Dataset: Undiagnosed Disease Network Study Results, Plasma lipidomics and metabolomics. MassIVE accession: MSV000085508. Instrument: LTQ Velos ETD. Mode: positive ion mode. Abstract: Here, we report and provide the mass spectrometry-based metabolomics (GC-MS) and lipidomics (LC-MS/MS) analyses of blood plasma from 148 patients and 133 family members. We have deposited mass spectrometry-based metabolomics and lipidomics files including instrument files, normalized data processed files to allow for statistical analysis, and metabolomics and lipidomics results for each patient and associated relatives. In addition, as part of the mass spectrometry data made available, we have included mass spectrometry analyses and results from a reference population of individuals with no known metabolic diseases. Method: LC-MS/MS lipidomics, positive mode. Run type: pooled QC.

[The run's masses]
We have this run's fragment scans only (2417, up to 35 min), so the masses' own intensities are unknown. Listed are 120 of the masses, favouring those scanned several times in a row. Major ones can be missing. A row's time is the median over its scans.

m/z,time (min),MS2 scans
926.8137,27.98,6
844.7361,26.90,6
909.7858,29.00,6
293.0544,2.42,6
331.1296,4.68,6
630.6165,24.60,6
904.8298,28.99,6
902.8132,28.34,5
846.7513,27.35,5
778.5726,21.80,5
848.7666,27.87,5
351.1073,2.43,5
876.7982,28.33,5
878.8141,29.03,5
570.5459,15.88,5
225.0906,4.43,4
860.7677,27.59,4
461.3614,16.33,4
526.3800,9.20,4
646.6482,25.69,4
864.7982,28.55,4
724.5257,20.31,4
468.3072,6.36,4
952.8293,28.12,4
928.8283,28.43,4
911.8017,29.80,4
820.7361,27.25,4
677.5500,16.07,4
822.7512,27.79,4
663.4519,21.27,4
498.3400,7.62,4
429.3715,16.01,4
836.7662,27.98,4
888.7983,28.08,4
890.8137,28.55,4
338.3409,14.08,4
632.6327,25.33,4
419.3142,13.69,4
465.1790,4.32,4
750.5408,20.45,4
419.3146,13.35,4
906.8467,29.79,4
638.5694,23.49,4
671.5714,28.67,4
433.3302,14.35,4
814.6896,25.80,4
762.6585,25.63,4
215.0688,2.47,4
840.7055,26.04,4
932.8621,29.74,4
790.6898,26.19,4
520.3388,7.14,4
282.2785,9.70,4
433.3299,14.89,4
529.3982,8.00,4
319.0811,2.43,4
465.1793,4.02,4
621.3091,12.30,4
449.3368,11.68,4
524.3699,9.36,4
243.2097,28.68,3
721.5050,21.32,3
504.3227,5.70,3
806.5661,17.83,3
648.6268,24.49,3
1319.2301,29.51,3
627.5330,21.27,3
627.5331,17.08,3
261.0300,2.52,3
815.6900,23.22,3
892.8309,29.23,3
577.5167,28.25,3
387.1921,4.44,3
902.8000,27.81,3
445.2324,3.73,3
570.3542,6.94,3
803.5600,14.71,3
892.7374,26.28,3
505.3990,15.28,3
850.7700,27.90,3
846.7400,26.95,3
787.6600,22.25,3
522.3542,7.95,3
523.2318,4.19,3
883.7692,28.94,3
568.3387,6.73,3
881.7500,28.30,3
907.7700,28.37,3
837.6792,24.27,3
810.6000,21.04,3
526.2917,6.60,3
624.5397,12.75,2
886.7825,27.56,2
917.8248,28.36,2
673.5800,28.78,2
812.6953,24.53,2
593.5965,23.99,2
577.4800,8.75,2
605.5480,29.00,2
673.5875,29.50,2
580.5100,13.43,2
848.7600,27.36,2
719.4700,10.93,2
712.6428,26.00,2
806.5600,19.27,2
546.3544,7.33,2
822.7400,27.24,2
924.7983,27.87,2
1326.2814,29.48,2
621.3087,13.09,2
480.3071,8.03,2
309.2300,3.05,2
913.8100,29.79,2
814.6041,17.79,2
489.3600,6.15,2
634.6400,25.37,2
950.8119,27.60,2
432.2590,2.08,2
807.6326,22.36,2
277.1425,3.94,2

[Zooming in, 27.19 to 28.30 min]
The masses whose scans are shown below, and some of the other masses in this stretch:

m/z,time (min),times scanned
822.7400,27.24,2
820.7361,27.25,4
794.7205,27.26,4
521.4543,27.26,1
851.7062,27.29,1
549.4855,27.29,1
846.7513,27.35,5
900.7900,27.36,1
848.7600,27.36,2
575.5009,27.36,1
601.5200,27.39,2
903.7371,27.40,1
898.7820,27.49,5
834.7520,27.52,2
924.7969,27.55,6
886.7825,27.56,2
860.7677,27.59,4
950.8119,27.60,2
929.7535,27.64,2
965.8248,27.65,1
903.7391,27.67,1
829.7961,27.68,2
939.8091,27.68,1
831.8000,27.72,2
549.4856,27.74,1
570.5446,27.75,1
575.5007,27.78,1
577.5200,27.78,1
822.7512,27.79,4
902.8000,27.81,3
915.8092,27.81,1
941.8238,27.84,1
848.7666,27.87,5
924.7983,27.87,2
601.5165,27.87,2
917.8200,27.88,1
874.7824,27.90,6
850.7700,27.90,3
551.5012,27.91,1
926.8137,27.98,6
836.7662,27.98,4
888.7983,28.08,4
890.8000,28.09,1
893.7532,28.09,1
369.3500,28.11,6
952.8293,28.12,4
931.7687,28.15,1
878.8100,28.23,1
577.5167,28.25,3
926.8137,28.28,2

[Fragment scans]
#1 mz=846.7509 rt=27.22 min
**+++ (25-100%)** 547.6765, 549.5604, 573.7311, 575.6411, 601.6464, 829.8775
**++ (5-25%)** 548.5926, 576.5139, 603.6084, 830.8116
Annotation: Tentative composition C53H100NO6+.

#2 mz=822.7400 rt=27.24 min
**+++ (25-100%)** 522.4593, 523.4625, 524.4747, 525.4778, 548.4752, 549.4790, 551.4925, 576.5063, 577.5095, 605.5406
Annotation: Unassigned.

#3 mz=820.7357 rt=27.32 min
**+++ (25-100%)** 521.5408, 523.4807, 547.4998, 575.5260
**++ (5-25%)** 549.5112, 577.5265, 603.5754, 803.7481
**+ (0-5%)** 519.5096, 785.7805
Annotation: Composition C51H98NO6+; not identified further. This scan alone may not settle the call.

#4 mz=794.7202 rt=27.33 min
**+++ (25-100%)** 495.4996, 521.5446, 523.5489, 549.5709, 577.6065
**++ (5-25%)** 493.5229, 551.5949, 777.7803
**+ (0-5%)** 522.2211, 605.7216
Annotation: Composition C49H96NO6+; not identified further. This scan alone may not settle the call.

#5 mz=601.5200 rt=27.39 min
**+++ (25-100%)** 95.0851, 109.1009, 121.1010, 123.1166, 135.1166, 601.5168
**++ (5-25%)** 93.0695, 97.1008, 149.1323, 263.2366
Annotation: Likely formula C39H70O5 ([M+H-H2O]+, ion C39H69O4+). Confidence 0.84.
Fragment ions: 93.0695: C7H9+ | 95.0851: C7H11+ | 97.1008: C7H13+ | 109.1009: C8H13+ | 121.1010: C9H13+ | 123.1166: C9H15+ | 135.1166: C10H15+ | 149.1323: C11H17+ | 263.2366: C18H31O+ | 601.5168: precursor

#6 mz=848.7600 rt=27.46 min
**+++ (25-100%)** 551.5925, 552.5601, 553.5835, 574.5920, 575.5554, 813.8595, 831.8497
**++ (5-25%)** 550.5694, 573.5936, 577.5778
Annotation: Tentative composition C53H100NO6+. What was isolated is the M+2 isotope of that ion.

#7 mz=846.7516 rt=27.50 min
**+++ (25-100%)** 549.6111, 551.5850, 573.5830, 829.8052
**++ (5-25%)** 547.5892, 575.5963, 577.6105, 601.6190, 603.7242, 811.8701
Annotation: Composition C53H100NO6+; not identified further. This scan alone may not settle the call.

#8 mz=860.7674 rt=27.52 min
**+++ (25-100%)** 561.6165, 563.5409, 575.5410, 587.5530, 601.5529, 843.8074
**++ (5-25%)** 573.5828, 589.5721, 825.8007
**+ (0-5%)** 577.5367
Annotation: Composition C54H102NO6+; not identified further. This scan alone may not settle the call.

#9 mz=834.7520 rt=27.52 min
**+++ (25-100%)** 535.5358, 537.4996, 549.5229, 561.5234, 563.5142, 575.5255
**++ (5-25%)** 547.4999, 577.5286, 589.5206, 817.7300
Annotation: Composition C52H100NO6+; not identified further. This scan alone may not settle the call.

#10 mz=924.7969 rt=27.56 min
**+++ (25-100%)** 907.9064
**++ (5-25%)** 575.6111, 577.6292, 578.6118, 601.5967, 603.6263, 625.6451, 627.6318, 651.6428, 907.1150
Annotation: Composition C59H106NO6+; not identified further. This scan alone may not settle the call. Much of the strong signal is not assigned to this ion.

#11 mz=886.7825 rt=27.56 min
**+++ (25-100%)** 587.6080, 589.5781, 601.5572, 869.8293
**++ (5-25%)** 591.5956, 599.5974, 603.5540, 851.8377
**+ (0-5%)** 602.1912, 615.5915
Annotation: Tentative composition C56H104NO6+.

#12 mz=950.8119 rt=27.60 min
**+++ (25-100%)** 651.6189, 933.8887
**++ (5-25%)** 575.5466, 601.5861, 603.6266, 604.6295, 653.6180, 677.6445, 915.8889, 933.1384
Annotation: Tentative composition C61H108NO6+. This scan alone may not settle the call. Much of the strong signal is not assigned to this ion.

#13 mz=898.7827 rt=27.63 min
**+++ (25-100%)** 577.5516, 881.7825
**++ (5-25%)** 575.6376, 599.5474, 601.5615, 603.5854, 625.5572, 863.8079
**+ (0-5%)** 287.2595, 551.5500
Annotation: Tentative composition C57H104NO6+.

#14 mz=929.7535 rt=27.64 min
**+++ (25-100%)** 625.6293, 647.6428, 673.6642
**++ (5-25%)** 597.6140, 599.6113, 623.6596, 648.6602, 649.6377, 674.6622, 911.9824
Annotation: Likely formula C59H102O6 ([M+Na]+, ion C59H102NaO6+). Confidence 0.90. Likely class: Glycerolipids. This scan alone may not settle the call.
Fragment ions: 625.6293: C44H81O+ | 673.6642: C49H85+

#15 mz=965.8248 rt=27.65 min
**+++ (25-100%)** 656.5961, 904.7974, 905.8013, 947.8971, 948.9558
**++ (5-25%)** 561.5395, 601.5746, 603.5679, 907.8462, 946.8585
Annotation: Tentative composition C61H109N2O6+. This ion alone may not settle the call.

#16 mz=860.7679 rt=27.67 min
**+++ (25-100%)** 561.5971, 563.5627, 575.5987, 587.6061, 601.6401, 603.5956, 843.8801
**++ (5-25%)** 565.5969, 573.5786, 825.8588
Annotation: Tentative composition C54H102NO6+. Confidence 0.76.
Fragment ions: 561.5971: C39H77O+

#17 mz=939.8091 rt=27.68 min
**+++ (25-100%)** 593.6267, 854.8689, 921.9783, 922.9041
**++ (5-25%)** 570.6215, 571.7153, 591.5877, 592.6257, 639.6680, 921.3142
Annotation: Tentative composition C59H107N2O6+. This ion alone may not settle the call.

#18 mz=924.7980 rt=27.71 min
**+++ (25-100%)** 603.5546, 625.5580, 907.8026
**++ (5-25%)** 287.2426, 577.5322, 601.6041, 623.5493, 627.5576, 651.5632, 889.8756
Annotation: Tentative composition C59H106NO6+.

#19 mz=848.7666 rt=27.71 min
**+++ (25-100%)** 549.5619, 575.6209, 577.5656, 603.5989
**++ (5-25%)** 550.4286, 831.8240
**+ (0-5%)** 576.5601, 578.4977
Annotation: Tentative composition C53H102NO6+. This scan alone may not settle the call.

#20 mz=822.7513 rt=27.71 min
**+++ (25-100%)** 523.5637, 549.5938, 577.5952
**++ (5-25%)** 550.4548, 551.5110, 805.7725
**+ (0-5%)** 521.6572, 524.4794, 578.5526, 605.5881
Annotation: Composition C51H100NO6+; not identified further. This scan alone may not settle the call.

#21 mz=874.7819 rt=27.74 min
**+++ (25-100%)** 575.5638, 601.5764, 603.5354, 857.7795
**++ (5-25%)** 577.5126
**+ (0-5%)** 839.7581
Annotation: Tentative composition C55H104NO6+. This scan alone may not settle the call. Confidence 0.81.
Fragment ions: 601.5764: C37H77O5+ | 603.5354: C39H71O4+ | 857.7795: C55H103NO5+•

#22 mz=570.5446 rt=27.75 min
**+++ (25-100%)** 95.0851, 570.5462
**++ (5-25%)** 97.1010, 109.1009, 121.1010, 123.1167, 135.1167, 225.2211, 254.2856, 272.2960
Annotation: Low-mass fragments fit 135.1167 C10H15+, 123.1167 C9H15+, 121.1010 C9H13+, 109.1009 C8H13+, 97.1010 C7H13+, 95.0851 C7H11+.

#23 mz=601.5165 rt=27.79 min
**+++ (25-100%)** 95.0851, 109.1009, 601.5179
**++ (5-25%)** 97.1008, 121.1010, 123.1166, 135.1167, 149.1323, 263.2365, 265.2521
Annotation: Tentative composition C39H69O4+. Confidence 0.85.
Fragment ions: 95.0851: C7H11+ | 97.1008: C7H13+ | 109.1009: C8H13+ | 121.1010: C9H13+ | 123.1166: C9H15+ | 135.1167: C10H15+ | 149.1323: C11H17+ | 263.2365: C18H31O+ | 265.2521: C18H33O+ | 601.5179: precursor

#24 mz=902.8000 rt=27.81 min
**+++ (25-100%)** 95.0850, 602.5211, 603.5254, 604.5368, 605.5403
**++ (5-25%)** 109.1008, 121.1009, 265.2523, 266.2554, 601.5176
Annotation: Low-mass fragments fit 121.1009 C9H13+, 109.1008 C8H13+, 95.0850 C7H11+.

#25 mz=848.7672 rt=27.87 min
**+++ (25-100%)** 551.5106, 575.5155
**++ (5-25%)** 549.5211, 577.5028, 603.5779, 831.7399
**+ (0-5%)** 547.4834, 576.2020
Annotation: Composition C53H102NO6+; not identified further.

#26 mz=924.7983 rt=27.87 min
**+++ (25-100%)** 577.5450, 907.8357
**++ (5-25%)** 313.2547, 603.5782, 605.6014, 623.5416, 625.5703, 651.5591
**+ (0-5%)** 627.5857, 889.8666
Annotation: Tentative composition C59H106NO6+.

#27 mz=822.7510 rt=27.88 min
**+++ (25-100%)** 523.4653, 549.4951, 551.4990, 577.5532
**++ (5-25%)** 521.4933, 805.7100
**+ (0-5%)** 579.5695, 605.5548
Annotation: Composition C51H100NO6+; not identified further.

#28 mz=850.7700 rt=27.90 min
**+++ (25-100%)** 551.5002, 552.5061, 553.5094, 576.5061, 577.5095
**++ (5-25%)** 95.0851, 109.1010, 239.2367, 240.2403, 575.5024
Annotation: Tentative composition C53H102NO6+. What was isolated is the M+2 isotope of that ion.

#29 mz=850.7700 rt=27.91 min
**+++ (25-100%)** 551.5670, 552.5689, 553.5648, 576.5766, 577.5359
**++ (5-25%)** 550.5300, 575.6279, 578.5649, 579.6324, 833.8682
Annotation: Tentative composition C53H102NO6+. What was isolated is the M+2 isotope of that ion.

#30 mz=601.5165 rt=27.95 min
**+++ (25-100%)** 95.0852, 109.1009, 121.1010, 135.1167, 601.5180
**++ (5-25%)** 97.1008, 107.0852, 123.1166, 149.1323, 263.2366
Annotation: Tentative composition C39H69O4+. Confidence 0.85.
Fragment ions: 95.0852: C7H11+ | 97.1008: C7H13+ | 107.0852: C8H11+ | 109.1009: C8H13+ | 121.1010: C9H13+ | 123.1166: C9H15+ | 135.1167: C10H15+ | 149.1323: C11H17+ | 263.2366: C18H31O+ | 601.5180: precursor

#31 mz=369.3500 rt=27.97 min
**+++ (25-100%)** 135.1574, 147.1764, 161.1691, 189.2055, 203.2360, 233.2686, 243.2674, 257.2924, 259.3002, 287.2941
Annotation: Composition C27H45+; not identified further. This scan alone may not settle the call. Much of the strong signal is not assigned to this ion.

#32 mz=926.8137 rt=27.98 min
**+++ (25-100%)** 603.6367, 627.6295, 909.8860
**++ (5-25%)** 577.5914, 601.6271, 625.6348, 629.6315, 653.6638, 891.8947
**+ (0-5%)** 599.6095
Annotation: Tentative composition C59H108NO6+. Much of the strong signal is not assigned to this ion.

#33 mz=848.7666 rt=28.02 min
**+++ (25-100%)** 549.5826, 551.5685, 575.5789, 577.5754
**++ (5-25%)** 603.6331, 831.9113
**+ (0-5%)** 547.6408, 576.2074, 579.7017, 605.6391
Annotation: Tentative composition C53H102NO6+. This scan alone may not settle the call.

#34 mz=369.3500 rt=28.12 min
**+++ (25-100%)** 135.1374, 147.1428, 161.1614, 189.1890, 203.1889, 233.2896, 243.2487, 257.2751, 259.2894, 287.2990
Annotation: Composition C27H45+; not identified further. This scan alone may not settle the call. Much of the strong signal is not assigned to this ion.

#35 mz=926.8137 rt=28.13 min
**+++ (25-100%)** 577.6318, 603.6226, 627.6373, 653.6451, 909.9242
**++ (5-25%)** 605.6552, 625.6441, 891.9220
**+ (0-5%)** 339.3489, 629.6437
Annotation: Tentative composition C59H108NO6+.

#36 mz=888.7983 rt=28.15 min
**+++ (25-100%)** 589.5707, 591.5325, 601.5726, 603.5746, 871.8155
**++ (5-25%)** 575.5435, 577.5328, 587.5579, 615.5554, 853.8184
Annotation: Composition C56H106NO6+; not identified further.

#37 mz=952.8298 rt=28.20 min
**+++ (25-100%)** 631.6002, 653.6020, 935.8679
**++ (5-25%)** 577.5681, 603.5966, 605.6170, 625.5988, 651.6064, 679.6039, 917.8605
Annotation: Tentative composition C61H110NO6+. Much of the strong signal is not assigned to this ion.

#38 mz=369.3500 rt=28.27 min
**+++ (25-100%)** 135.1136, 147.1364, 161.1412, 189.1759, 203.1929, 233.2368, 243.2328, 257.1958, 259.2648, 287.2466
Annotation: Tentative composition C27H45+. This scan alone may not settle the call. Much of the strong signal is not assigned to this ion.

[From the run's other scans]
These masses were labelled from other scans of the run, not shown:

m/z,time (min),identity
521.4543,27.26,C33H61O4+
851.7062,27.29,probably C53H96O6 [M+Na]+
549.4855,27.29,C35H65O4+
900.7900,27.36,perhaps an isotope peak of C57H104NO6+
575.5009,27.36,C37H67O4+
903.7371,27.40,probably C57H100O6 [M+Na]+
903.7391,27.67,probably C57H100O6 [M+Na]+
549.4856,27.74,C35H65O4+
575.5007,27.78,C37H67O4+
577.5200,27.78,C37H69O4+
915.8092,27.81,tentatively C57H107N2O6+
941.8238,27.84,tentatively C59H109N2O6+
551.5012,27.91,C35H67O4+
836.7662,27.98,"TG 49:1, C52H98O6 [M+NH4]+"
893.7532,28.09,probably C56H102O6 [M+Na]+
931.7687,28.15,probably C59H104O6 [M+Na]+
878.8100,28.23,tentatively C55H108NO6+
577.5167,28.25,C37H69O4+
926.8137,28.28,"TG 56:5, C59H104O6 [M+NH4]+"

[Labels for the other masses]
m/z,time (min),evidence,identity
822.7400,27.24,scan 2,no label
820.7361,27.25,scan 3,probably C51H98NO6+
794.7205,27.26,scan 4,probably C49H96NO6+
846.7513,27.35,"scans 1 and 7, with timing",probably [M+NH4]+ of the molecule that gives 851.7062 (C53H96O6)
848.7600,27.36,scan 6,perhaps an isotope peak of C53H100NO6+
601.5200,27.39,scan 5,probably C39H70O5 [M+H-H2O]+
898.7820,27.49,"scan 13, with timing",probably [M+NH4]+ of the molecule that gives 903.7371 (C57H100O6)
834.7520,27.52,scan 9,probably C52H100NO6+
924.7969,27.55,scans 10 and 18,probably C59H106NO6+ (the spectrum may be mixed)
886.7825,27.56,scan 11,tentatively C56H104NO6+
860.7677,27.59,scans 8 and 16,probably C54H102NO6+
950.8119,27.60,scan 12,tentatively C61H108NO6+ (the spectrum may be mixed)
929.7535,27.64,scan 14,probably C59H102O6 [M+Na]+
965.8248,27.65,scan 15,tentatively C61H109N2O6+
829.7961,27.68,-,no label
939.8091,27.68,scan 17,tentatively C59H107N2O6+
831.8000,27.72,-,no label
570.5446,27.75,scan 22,no label
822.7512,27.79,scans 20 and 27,probably C51H100NO6+
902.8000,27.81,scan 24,no label
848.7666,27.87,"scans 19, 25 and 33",tentatively C53H102NO6+
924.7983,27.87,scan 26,tentatively C59H106NO6+
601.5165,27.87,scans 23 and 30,tentatively C39H69O4+
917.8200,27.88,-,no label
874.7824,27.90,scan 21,tentatively C55H104NO6+
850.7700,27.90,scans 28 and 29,perhaps an isotope peak of C53H102NO6+
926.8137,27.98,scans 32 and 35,tentatively C59H108NO6+ (the spectrum may be mixed)
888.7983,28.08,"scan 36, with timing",probably [M+NH4]+ of the molecule that gives 893.7532 (C56H102O6)
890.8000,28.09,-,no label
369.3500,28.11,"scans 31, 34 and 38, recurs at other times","probably C27H45+ (the spectrum may be mixed) (perhaps background, or a peak's tail)"
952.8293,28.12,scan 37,tentatively C61H110NO6+ (the spectrum may be mixed)

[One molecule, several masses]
- At 27.29 min, 2 masses probably come from one molecule, C53H96O6: 851.7062 [M+Na]+ and 846.7513 [M+NH4]+.
- At 27.40 min, 2 masses probably come from one molecule, C57H100O6: 903.7371 [M+Na]+ and 898.7820 [M+NH4]+.
- At 28.09 min, 2 masses probably come from one molecule, C56H102O6: 893.7532 [M+Na]+ and 888.7983 [M+NH4]+.